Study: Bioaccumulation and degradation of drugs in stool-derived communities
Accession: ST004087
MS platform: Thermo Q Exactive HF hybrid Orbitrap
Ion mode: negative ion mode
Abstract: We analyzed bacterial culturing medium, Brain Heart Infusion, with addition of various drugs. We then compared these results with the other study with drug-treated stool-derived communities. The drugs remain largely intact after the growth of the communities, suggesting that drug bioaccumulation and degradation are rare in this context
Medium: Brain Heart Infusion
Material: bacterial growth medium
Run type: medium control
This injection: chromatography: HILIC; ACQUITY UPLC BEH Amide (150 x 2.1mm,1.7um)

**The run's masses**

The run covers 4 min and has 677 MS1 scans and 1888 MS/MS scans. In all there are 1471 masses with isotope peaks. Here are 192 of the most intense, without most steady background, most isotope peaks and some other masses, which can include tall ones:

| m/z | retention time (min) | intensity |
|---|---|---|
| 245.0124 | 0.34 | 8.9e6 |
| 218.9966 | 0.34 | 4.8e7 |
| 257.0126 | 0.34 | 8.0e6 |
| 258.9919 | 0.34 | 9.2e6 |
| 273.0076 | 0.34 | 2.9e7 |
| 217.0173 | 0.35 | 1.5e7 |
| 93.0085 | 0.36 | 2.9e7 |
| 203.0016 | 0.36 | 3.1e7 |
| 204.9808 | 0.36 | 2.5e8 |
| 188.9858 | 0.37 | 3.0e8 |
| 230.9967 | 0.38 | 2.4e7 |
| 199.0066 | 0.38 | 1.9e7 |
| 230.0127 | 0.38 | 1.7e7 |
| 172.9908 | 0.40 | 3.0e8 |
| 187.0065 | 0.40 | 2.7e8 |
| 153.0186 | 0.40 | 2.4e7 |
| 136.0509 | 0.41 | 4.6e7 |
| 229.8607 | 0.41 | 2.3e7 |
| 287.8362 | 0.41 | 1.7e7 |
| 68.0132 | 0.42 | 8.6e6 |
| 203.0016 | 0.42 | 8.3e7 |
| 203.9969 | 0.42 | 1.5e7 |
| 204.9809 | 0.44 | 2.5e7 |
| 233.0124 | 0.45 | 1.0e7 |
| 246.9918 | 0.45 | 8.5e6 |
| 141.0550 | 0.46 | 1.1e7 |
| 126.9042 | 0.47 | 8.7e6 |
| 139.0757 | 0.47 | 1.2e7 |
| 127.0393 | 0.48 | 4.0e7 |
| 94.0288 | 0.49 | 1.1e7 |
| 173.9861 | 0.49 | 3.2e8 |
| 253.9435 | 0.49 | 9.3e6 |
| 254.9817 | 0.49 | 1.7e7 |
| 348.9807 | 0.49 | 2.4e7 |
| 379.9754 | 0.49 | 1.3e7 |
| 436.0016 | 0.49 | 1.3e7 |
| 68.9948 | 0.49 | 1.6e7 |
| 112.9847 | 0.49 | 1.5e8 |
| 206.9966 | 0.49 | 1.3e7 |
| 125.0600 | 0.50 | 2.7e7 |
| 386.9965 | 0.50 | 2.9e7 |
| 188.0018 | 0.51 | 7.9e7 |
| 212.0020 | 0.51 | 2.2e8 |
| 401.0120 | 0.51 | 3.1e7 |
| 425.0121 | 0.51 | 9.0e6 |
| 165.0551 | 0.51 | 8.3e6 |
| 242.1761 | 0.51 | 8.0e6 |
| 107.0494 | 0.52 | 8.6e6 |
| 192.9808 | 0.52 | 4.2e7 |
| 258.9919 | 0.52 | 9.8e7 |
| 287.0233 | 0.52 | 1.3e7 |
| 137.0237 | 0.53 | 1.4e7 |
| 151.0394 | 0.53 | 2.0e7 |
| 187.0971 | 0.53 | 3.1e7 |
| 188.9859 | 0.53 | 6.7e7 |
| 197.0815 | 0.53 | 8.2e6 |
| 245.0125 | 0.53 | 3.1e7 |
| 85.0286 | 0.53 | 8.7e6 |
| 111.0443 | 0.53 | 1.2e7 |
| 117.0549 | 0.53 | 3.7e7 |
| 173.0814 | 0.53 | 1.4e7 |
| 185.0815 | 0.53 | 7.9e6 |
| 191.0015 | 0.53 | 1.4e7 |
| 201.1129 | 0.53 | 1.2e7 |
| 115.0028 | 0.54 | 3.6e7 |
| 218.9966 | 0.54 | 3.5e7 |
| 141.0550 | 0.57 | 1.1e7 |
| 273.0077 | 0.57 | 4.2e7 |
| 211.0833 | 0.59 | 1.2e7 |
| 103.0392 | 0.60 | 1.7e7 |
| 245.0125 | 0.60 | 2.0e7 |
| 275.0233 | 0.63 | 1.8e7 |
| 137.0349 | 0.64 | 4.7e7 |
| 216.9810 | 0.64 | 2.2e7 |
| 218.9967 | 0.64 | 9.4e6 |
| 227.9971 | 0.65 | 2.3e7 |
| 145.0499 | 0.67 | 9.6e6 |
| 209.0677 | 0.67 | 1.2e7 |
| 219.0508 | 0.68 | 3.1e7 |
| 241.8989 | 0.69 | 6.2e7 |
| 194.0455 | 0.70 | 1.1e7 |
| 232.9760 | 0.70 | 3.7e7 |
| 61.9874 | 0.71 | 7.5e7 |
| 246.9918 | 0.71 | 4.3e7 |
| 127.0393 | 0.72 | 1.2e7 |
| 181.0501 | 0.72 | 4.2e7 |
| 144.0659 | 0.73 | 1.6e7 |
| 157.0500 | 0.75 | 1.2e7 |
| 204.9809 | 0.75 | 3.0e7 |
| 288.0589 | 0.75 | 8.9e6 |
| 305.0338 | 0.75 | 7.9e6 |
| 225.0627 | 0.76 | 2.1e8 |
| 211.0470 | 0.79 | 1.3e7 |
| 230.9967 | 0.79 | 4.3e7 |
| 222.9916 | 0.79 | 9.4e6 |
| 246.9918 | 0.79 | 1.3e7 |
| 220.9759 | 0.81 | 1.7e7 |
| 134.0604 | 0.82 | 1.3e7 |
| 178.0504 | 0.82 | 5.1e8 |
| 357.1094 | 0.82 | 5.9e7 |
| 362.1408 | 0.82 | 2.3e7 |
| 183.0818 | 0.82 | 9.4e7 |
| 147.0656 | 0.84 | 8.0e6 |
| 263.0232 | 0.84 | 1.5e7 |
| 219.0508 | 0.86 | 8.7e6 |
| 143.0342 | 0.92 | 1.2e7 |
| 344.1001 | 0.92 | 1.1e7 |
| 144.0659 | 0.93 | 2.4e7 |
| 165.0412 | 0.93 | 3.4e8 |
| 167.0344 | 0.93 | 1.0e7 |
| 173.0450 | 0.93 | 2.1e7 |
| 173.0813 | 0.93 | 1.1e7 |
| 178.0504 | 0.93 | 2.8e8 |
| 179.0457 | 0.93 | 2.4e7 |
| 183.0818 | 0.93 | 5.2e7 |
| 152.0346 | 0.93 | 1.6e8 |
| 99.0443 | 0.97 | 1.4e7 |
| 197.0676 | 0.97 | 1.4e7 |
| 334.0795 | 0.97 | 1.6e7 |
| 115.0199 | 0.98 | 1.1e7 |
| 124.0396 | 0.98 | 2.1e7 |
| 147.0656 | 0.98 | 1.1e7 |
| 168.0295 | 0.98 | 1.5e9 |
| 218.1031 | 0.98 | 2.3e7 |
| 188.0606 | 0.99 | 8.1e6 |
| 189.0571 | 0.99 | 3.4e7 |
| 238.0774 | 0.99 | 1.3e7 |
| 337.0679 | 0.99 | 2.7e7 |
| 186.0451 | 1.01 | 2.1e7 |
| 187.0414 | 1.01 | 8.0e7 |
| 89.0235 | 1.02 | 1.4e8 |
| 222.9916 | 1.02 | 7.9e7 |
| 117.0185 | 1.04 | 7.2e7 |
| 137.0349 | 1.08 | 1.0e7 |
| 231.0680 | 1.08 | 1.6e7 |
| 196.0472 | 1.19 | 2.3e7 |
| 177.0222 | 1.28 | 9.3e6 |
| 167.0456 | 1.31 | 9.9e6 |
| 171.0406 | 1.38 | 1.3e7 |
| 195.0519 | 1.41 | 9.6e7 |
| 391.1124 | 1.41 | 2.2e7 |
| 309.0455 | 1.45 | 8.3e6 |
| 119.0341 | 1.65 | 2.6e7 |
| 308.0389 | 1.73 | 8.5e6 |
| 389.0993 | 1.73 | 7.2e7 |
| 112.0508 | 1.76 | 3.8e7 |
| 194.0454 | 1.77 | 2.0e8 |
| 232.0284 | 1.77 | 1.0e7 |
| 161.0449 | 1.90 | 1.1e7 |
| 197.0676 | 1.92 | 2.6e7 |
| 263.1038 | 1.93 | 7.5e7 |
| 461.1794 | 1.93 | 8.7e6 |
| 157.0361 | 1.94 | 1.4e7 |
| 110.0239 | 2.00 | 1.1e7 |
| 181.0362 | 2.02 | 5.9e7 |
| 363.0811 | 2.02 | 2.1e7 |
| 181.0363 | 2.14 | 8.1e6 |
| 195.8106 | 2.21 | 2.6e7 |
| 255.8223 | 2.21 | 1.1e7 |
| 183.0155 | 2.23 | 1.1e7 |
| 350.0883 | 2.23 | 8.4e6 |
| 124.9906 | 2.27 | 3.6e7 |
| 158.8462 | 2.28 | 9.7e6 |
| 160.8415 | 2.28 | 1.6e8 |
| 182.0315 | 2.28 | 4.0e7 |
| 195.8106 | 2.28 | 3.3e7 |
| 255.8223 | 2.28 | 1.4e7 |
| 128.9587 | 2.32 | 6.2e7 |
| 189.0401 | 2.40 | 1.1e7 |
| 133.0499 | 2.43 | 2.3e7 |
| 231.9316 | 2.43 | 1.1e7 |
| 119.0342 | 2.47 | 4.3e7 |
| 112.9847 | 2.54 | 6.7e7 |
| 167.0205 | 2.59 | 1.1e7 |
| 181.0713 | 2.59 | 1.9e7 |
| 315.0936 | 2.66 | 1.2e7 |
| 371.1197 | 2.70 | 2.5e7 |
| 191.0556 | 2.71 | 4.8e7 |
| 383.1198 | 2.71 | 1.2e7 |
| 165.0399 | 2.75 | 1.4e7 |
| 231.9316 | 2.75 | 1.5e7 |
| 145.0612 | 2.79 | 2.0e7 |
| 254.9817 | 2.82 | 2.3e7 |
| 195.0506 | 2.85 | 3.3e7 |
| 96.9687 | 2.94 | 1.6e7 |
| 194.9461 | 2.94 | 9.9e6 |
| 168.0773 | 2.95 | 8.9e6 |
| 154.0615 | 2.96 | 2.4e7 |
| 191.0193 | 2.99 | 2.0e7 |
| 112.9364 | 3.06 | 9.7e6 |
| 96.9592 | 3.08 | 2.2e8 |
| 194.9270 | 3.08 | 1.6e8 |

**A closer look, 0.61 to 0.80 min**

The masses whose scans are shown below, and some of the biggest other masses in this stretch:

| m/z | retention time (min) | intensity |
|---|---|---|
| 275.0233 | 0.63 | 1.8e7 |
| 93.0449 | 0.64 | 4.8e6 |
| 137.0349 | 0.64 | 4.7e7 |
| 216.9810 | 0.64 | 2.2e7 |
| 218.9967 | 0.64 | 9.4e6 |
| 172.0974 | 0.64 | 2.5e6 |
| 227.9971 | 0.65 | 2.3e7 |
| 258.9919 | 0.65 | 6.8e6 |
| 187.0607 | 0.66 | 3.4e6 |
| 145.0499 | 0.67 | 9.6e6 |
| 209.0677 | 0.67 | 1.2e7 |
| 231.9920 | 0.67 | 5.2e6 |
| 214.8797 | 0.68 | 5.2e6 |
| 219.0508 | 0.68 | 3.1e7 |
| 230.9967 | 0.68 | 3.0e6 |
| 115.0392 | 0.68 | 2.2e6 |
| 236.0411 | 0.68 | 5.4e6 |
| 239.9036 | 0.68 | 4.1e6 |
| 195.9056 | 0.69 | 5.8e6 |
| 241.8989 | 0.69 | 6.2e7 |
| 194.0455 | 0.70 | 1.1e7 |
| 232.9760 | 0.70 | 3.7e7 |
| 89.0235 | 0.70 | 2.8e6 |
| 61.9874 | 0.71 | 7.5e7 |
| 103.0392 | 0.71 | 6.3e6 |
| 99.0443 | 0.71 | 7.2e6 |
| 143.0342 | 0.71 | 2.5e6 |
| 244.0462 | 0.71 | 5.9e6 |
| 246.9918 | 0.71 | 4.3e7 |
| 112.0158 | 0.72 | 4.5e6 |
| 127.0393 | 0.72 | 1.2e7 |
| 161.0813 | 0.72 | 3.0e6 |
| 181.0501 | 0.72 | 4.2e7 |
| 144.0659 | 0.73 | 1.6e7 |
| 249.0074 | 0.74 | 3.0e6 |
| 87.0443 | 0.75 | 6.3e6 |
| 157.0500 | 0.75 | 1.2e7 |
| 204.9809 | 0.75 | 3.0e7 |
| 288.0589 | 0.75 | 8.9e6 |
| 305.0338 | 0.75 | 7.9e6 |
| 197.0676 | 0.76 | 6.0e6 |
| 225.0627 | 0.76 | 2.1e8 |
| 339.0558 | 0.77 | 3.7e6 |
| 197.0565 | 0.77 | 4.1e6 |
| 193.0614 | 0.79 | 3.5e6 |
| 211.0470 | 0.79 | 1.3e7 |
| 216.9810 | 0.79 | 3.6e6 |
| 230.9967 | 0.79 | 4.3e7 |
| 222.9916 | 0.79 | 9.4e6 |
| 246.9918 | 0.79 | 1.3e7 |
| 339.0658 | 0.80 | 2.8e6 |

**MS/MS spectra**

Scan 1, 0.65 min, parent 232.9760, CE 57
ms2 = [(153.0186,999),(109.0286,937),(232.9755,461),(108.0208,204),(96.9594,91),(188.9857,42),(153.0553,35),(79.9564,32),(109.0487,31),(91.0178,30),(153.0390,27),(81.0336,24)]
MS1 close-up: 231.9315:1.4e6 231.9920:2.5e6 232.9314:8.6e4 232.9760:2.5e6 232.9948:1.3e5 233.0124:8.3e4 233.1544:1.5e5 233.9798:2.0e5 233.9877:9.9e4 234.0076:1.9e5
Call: Ion formula C7H5O7S-; adduct and structure open. Likely class: Organic sulfuric acids and derivatives.
Peak formulas, by exact mass:
- m/z 232.9755 precursor
- m/z 188.9857 C6H5O5S-
- m/z 153.0186 C7H5O4-
- m/z 109.0286 C6H5O2-
- m/z 96.9594 HO4S-

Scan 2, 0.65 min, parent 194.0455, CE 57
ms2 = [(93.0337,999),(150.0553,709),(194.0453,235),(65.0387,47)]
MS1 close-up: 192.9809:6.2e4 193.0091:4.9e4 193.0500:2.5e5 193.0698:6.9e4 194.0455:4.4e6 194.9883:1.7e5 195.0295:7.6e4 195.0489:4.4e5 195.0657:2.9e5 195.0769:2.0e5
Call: Ion formula C9H8NO4-; adduct and structure open.
Peak formulas, by exact mass:
- m/z 194.0453 precursor
- m/z 150.0553 C8H8NO2-
- m/z 93.0337 C6H5O-
- m/z 65.0387 C5H5-

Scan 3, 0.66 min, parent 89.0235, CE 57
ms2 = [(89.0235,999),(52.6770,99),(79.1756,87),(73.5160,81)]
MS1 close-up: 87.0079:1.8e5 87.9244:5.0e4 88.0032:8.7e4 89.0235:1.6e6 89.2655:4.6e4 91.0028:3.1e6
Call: Ion formula probably C3H5O3-. Possibly formed in the source.

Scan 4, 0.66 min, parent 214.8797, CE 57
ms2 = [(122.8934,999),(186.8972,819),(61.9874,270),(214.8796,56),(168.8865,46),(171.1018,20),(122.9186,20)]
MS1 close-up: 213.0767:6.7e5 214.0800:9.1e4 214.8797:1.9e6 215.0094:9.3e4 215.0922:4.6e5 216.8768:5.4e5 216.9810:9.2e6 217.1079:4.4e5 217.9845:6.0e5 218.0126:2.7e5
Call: Likely inorganic or metal-containing ion.

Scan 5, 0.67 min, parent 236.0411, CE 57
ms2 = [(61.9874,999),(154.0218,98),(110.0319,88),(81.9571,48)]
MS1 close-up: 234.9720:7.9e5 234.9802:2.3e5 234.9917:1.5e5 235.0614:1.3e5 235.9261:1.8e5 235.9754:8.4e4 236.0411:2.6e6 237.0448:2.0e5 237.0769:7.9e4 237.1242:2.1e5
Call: Ion formula probably C7H10NO8-.

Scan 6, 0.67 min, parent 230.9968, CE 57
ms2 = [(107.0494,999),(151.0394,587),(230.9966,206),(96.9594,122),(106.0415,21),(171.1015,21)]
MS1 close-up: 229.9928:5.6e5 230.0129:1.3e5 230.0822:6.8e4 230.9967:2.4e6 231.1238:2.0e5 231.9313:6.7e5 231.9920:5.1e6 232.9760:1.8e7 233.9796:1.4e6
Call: C8H7O6S-; most likely C8H8O6S as [M-H]-. No structure assigned. Likely class: Organic sulfuric acids and derivatives.
Peak formulas, by exact mass:
- m/z 230.9966 precursor
- m/z 151.0394 C8H7O3-
- m/z 107.0494 C7H7O-
- m/z 96.9594 HO4S-

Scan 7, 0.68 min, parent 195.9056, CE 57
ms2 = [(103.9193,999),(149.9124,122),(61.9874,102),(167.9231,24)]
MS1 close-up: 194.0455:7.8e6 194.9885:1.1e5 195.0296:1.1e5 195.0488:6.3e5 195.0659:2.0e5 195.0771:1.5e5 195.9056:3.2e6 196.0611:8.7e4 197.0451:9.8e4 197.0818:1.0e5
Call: Likely inorganic or metal-containing ion.

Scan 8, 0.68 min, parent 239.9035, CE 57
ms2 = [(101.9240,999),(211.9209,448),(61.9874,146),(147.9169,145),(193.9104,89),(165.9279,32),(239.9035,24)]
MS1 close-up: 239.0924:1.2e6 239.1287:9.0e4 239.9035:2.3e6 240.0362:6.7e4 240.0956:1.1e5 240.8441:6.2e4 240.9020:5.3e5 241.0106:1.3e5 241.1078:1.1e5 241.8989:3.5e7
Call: Likely inorganic or metal-containing ion.

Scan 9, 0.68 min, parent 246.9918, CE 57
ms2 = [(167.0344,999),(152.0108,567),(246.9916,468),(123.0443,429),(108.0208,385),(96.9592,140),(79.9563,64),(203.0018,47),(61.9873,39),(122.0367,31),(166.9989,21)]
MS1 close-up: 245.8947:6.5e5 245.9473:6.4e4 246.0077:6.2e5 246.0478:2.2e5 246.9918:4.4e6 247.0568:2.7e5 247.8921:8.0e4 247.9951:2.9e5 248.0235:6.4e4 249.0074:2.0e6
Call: C8H7O7S-; most likely C8H8O7S as [M-H]-. No structure assigned. Likely class: Benzene and substituted derivatives.
Structure candidates for C8H8O7S [M-H]-, most likely first:
- 0.19 vanillic acid sulfateacid lactone, COc1cc(C(=O)O)ccc1OS(=O)(=O)O
- 0.16 4-methoxy-3-(sulfooxy)benzoic acid, COc1ccc(C(=O)O)cc1OS(=O)(=O)O
- 0.65 not listed
Peak formulas, by exact mass:
- m/z 246.9916 precursor
- m/z 203.0018 C7H7O5S-
- m/z 167.0344 C8H7O4-
- m/z 123.0443 C7H7O2-
- m/z 96.9592 HO4S-

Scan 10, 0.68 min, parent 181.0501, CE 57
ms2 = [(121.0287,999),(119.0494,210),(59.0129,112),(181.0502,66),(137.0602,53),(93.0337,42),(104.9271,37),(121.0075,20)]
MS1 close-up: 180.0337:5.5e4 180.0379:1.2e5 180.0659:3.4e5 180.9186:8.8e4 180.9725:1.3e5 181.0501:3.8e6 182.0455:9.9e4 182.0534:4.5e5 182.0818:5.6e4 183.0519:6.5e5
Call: Ion formula C9H9O4-; adduct and structure open.
Peak formulas, by exact mass:
- m/z 181.0502 precursor
- m/z 137.0602 C8H9O2-
- m/z 121.0287 C7H5O2-
- m/z 119.0494 C8H7O-
- m/z 93.0337 C6H5O-
- m/z 59.0129 C2H3O2-

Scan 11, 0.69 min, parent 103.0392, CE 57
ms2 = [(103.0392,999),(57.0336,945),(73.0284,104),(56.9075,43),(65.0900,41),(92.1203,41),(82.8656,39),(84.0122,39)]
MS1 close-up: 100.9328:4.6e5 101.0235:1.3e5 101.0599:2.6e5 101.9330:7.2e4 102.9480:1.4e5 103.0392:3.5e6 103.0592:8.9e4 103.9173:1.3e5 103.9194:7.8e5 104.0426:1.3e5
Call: Ion formula C4H7O3-; adduct and structure open.
Peak formulas, by exact mass:
- m/z 103.0392 precursor
- m/z 73.0284 C3H5O2-
- m/z 57.0336 C3H5O-

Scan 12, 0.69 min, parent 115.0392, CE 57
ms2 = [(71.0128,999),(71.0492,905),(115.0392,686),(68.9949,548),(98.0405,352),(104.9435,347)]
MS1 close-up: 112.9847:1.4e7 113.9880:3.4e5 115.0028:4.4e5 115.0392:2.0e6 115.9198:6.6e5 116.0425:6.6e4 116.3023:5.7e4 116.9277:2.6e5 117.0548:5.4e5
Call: C5H7O3-; most likely C5H8O3 as [M-H]-. No structure assigned.
Structure candidates for C5H8O3 [M-H]-, most likely first:
- 0.32 Levulinic acid, CC(=O)CCC(=O)O
- 0.07 4-hydroxypent-2-enoic acid, CC(O)C=CC(=O)O
- 0.06 dimethyloxirane-2-carboxylic acid, CC1(C)OC1C(=O)O
- 0.55 not listed
Peak formulas, by exact mass:
- m/z 115.0392 precursor
- m/z 71.0492 C4H7O-
- m/z 71.0128 C3H3O2-

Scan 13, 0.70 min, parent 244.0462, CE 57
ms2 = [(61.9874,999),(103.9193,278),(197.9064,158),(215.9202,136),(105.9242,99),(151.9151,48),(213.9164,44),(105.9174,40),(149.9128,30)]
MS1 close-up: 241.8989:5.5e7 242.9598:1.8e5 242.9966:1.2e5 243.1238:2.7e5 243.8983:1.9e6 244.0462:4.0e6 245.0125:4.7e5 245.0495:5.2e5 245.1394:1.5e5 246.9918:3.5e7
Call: Likely inorganic or metal-containing ion.

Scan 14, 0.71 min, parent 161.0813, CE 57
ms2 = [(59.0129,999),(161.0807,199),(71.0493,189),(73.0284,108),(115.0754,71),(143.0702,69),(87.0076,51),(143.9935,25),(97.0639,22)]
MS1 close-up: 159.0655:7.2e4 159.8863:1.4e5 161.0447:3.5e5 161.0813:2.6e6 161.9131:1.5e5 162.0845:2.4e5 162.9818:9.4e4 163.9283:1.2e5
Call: Ion formula C7H13O4-; adduct and structure open.
Peak formulas, by exact mass:
- m/z 161.0807 precursor
- m/z 143.0702 C7H11O3-
- m/z 115.0754 C6H11O2-
- m/z 87.0076 C3H3O3-
- m/z 73.0284 C3H5O2-
- m/z 71.0493 C4H7O-
- m/z 59.0129 C2H3O2-

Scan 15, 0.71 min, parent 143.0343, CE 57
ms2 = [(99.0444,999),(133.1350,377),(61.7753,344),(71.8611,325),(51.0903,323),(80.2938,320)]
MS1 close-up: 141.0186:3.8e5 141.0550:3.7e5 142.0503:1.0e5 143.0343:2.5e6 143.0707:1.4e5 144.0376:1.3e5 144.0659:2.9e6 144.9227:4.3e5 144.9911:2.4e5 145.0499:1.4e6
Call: Ion formula probably C6H7O4-. This ion alone may not settle the call. Some main peaks are unassigned, so the spectrum may be mixed.

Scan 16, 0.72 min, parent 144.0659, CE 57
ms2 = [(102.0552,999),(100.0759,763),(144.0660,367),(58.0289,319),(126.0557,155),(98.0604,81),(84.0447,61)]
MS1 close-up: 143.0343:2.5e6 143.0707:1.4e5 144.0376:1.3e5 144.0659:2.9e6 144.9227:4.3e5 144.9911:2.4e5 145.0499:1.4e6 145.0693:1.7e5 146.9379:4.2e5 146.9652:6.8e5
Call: Level 2: 4-acetamidobutanoate | C6H11NO3 | [M-H]- | CC(O)=NCCCC(=O)O. (Organic acids and derivatives > Carboxylic acids and derivatives).
Peak formulas, by exact mass:
- m/z 144.0660 precursor
- m/z 126.0557 C6H8NO2-
- m/z 102.0552 C4H8NO2-
- m/z 100.0759 C5H10NO-
- m/z 98.0604 C5H8NO-
- m/z 84.0447 C4H6NO- from *CCN=C(C)O
- m/z 58.0289 C2H4NO-

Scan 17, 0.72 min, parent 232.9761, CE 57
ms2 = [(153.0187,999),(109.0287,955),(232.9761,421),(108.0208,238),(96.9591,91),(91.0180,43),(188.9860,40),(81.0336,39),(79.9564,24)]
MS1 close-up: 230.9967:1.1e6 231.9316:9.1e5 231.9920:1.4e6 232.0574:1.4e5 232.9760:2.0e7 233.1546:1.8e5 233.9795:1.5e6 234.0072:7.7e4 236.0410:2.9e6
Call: Ion formula C7H5O7S-; adduct and structure open. Likely class: Organic sulfuric acids and derivatives.
Peak formulas, by exact mass:
- m/z 232.9761 precursor
- m/z 153.0187 C7H5O4-
- m/z 109.0287 C6H5O2-
- m/z 96.9591 HO4S-

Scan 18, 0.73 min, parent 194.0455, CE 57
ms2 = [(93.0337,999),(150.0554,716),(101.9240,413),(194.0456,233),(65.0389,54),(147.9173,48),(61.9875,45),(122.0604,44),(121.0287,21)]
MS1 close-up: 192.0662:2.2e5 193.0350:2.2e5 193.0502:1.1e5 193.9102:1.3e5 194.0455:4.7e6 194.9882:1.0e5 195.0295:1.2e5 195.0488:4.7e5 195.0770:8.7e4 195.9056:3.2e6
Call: Ion formula C9H8NO4-; adduct and structure open.
Peak formulas, by exact mass:
- m/z 194.0456 precursor
- m/z 150.0554 C8H8NO2-
- m/z 122.0604 C7H8NO-
- m/z 93.0337 C6H5O-
- m/z 65.0389 C5H5-

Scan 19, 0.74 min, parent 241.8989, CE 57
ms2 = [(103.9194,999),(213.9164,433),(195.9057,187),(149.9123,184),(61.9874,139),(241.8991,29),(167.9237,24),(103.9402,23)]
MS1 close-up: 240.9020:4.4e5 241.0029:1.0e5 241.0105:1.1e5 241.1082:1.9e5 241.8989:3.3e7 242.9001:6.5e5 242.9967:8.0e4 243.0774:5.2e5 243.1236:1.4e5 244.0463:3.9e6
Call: Likely inorganic or metal-containing ion.

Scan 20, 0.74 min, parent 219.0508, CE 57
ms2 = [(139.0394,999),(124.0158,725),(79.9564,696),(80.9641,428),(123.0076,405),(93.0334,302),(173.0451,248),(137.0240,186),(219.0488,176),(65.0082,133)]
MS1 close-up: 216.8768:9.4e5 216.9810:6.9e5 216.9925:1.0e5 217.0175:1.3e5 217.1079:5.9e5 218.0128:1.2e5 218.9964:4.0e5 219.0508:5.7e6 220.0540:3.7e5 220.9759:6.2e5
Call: Ion formula C7H8N4NaO3-; adduct and structure open. This ion alone may not settle the call.

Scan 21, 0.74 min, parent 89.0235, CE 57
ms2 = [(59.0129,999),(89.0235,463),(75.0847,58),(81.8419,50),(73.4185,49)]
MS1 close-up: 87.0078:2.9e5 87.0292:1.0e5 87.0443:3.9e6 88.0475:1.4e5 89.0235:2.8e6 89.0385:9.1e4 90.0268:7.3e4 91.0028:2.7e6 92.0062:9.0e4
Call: C3H5O3-; most likely C3H6O3 as [M-H]-. No structure assigned. This scan alone may not settle the call.
Structure candidates for C3H6O3 [M-H]-, most likely first:
- 0.05 3-hydroxypropionic acid, O=C(O)CCO
- 0.03 Methoxyacetic acid, COCC(=O)O
- 0.03 3-(hydroxymethyl)oxiran-2-ol, OCC1OC1O
- 0.89 not listed
Peak formulas, by exact mass:
- m/z 89.0235 precursor
- m/z 59.0129 C2H3O2-

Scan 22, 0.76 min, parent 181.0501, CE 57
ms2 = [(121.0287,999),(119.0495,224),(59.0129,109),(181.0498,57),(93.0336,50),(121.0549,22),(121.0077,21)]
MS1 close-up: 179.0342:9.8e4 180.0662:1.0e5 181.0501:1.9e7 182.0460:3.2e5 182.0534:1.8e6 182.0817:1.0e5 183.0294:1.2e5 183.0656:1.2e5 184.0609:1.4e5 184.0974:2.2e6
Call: Ion formula C9H9O4-; adduct and structure open.
Peak formulas, by exact mass:
- m/z 181.0498 precursor
- m/z 121.0287 C7H5O2-
- m/z 119.0495 C8H7O-
- m/z 93.0336 C6H5O-
- m/z 59.0129 C2H3O2-

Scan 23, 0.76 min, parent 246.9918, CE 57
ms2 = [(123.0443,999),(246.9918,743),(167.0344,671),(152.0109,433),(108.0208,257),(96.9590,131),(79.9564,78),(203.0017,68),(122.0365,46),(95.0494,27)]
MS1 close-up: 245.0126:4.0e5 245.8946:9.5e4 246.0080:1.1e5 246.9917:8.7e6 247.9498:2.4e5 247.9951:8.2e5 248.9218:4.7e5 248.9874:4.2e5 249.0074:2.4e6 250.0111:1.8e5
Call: C8H7O7S-; most likely C8H8O7S as [M-H]-. No structure assigned. Likely class: Organic sulfuric acids and derivatives.
Structure candidates for C8H8O7S [M-H]-, most likely first:
- 0.12 2-[4-hydroxy-3-(sulfooxy)phenyl]acetic acid, O=C(O)Cc1ccc(O)c(OS(=O)(=O)O)c1
- 0.09 Sulfonyloxydihydroxyphenylacetic acid, O=C(O)Cc1ccc(OS(=O)(=O)O)c(O)c1
- 0.79 not listed
Peak formulas, by exact mass:
- m/z 246.9918 precursor
- m/z 203.0017 C7H7O5S-
- m/z 167.0344 C8H7O4-
- m/z 123.0443 C7H7O2-
- m/z 96.9590 HO4S-

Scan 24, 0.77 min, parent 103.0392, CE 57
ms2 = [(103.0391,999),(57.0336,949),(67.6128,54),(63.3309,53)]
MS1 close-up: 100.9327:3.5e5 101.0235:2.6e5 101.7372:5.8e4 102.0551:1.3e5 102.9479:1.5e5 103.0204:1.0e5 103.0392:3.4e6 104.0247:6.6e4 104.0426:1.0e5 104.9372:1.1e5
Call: Ion formula C4H7O3-; adduct and structure open. This scan alone may not settle the call.
Peak formulas, by exact mass:
- m/z 103.0391 precursor
- m/z 57.0336 C3H5O-

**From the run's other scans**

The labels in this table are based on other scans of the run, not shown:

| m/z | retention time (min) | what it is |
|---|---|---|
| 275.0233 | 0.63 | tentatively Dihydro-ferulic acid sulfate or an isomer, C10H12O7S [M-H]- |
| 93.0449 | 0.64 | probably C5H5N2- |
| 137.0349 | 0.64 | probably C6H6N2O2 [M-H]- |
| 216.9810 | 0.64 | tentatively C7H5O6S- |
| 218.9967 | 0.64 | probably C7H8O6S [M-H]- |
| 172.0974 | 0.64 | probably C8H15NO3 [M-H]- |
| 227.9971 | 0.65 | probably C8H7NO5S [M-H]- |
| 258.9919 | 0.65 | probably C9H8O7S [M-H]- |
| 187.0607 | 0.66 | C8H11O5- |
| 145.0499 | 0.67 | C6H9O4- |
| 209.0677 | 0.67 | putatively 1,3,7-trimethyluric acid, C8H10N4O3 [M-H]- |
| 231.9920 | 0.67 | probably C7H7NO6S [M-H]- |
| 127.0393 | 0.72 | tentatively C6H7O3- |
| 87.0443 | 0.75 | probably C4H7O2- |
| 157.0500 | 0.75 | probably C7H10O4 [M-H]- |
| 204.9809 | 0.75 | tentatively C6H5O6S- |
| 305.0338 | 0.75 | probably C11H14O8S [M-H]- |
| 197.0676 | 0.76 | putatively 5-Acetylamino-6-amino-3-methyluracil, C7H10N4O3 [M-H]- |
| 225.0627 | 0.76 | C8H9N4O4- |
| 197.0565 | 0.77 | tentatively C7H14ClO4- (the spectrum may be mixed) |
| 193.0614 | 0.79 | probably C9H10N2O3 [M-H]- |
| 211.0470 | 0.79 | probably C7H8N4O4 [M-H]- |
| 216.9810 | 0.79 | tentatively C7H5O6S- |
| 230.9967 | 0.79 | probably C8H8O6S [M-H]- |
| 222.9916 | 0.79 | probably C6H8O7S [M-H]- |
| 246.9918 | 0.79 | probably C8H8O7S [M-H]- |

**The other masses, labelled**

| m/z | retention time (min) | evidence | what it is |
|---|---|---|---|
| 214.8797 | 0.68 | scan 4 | probably an inorganic or metal-containing ion |
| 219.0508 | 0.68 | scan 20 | probably C7H8N4NaO3- |
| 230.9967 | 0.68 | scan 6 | probably C8H8O6S [M-H]- |
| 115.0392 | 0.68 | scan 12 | probably C5H8O3 [M-H]- |
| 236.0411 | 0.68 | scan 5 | tentatively C7H10NO8- |
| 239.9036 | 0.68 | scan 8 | probably an inorganic or metal-containing ion |
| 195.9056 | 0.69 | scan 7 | probably an inorganic or metal-containing ion |
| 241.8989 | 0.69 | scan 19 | probably an inorganic or metal-containing ion |
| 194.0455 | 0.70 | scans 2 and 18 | C9H8NO4- |
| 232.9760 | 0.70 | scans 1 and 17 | C7H5O7S- |
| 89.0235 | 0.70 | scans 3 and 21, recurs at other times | probably C3H6O3 [M-H]- (perhaps background, or a peak's tail) |
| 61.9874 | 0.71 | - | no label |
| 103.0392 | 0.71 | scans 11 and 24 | C4H7O3- |
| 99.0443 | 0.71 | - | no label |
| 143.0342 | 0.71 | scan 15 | tentatively C6H7O4- (the spectrum may be mixed) |
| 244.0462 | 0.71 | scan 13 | probably an inorganic or metal-containing ion |
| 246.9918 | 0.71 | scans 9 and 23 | probably C8H8O7S [M-H]- |
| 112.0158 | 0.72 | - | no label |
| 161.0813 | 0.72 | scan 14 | C7H13O4- |
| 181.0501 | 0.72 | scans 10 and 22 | C9H9O4- |
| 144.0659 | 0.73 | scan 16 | putatively 4-acetamidobutanoate, C6H11NO3 [M-H]- |
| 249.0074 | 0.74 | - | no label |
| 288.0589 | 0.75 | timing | probably [M+NO3]- of the molecule that gives 225.0627 (C8H10N4O4) |
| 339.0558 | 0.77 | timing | probably [M+CF3COO]- of the molecule that gives 225.0627 (C8H10N4O4) |
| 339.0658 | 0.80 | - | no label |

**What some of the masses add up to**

- At 0.76 min, 3 masses probably come from one molecule, C8H10N4O4: 225.0627 [M-H]-, 288.0589 [M+NO3]- and 339.0558 [M+CF3COO]-.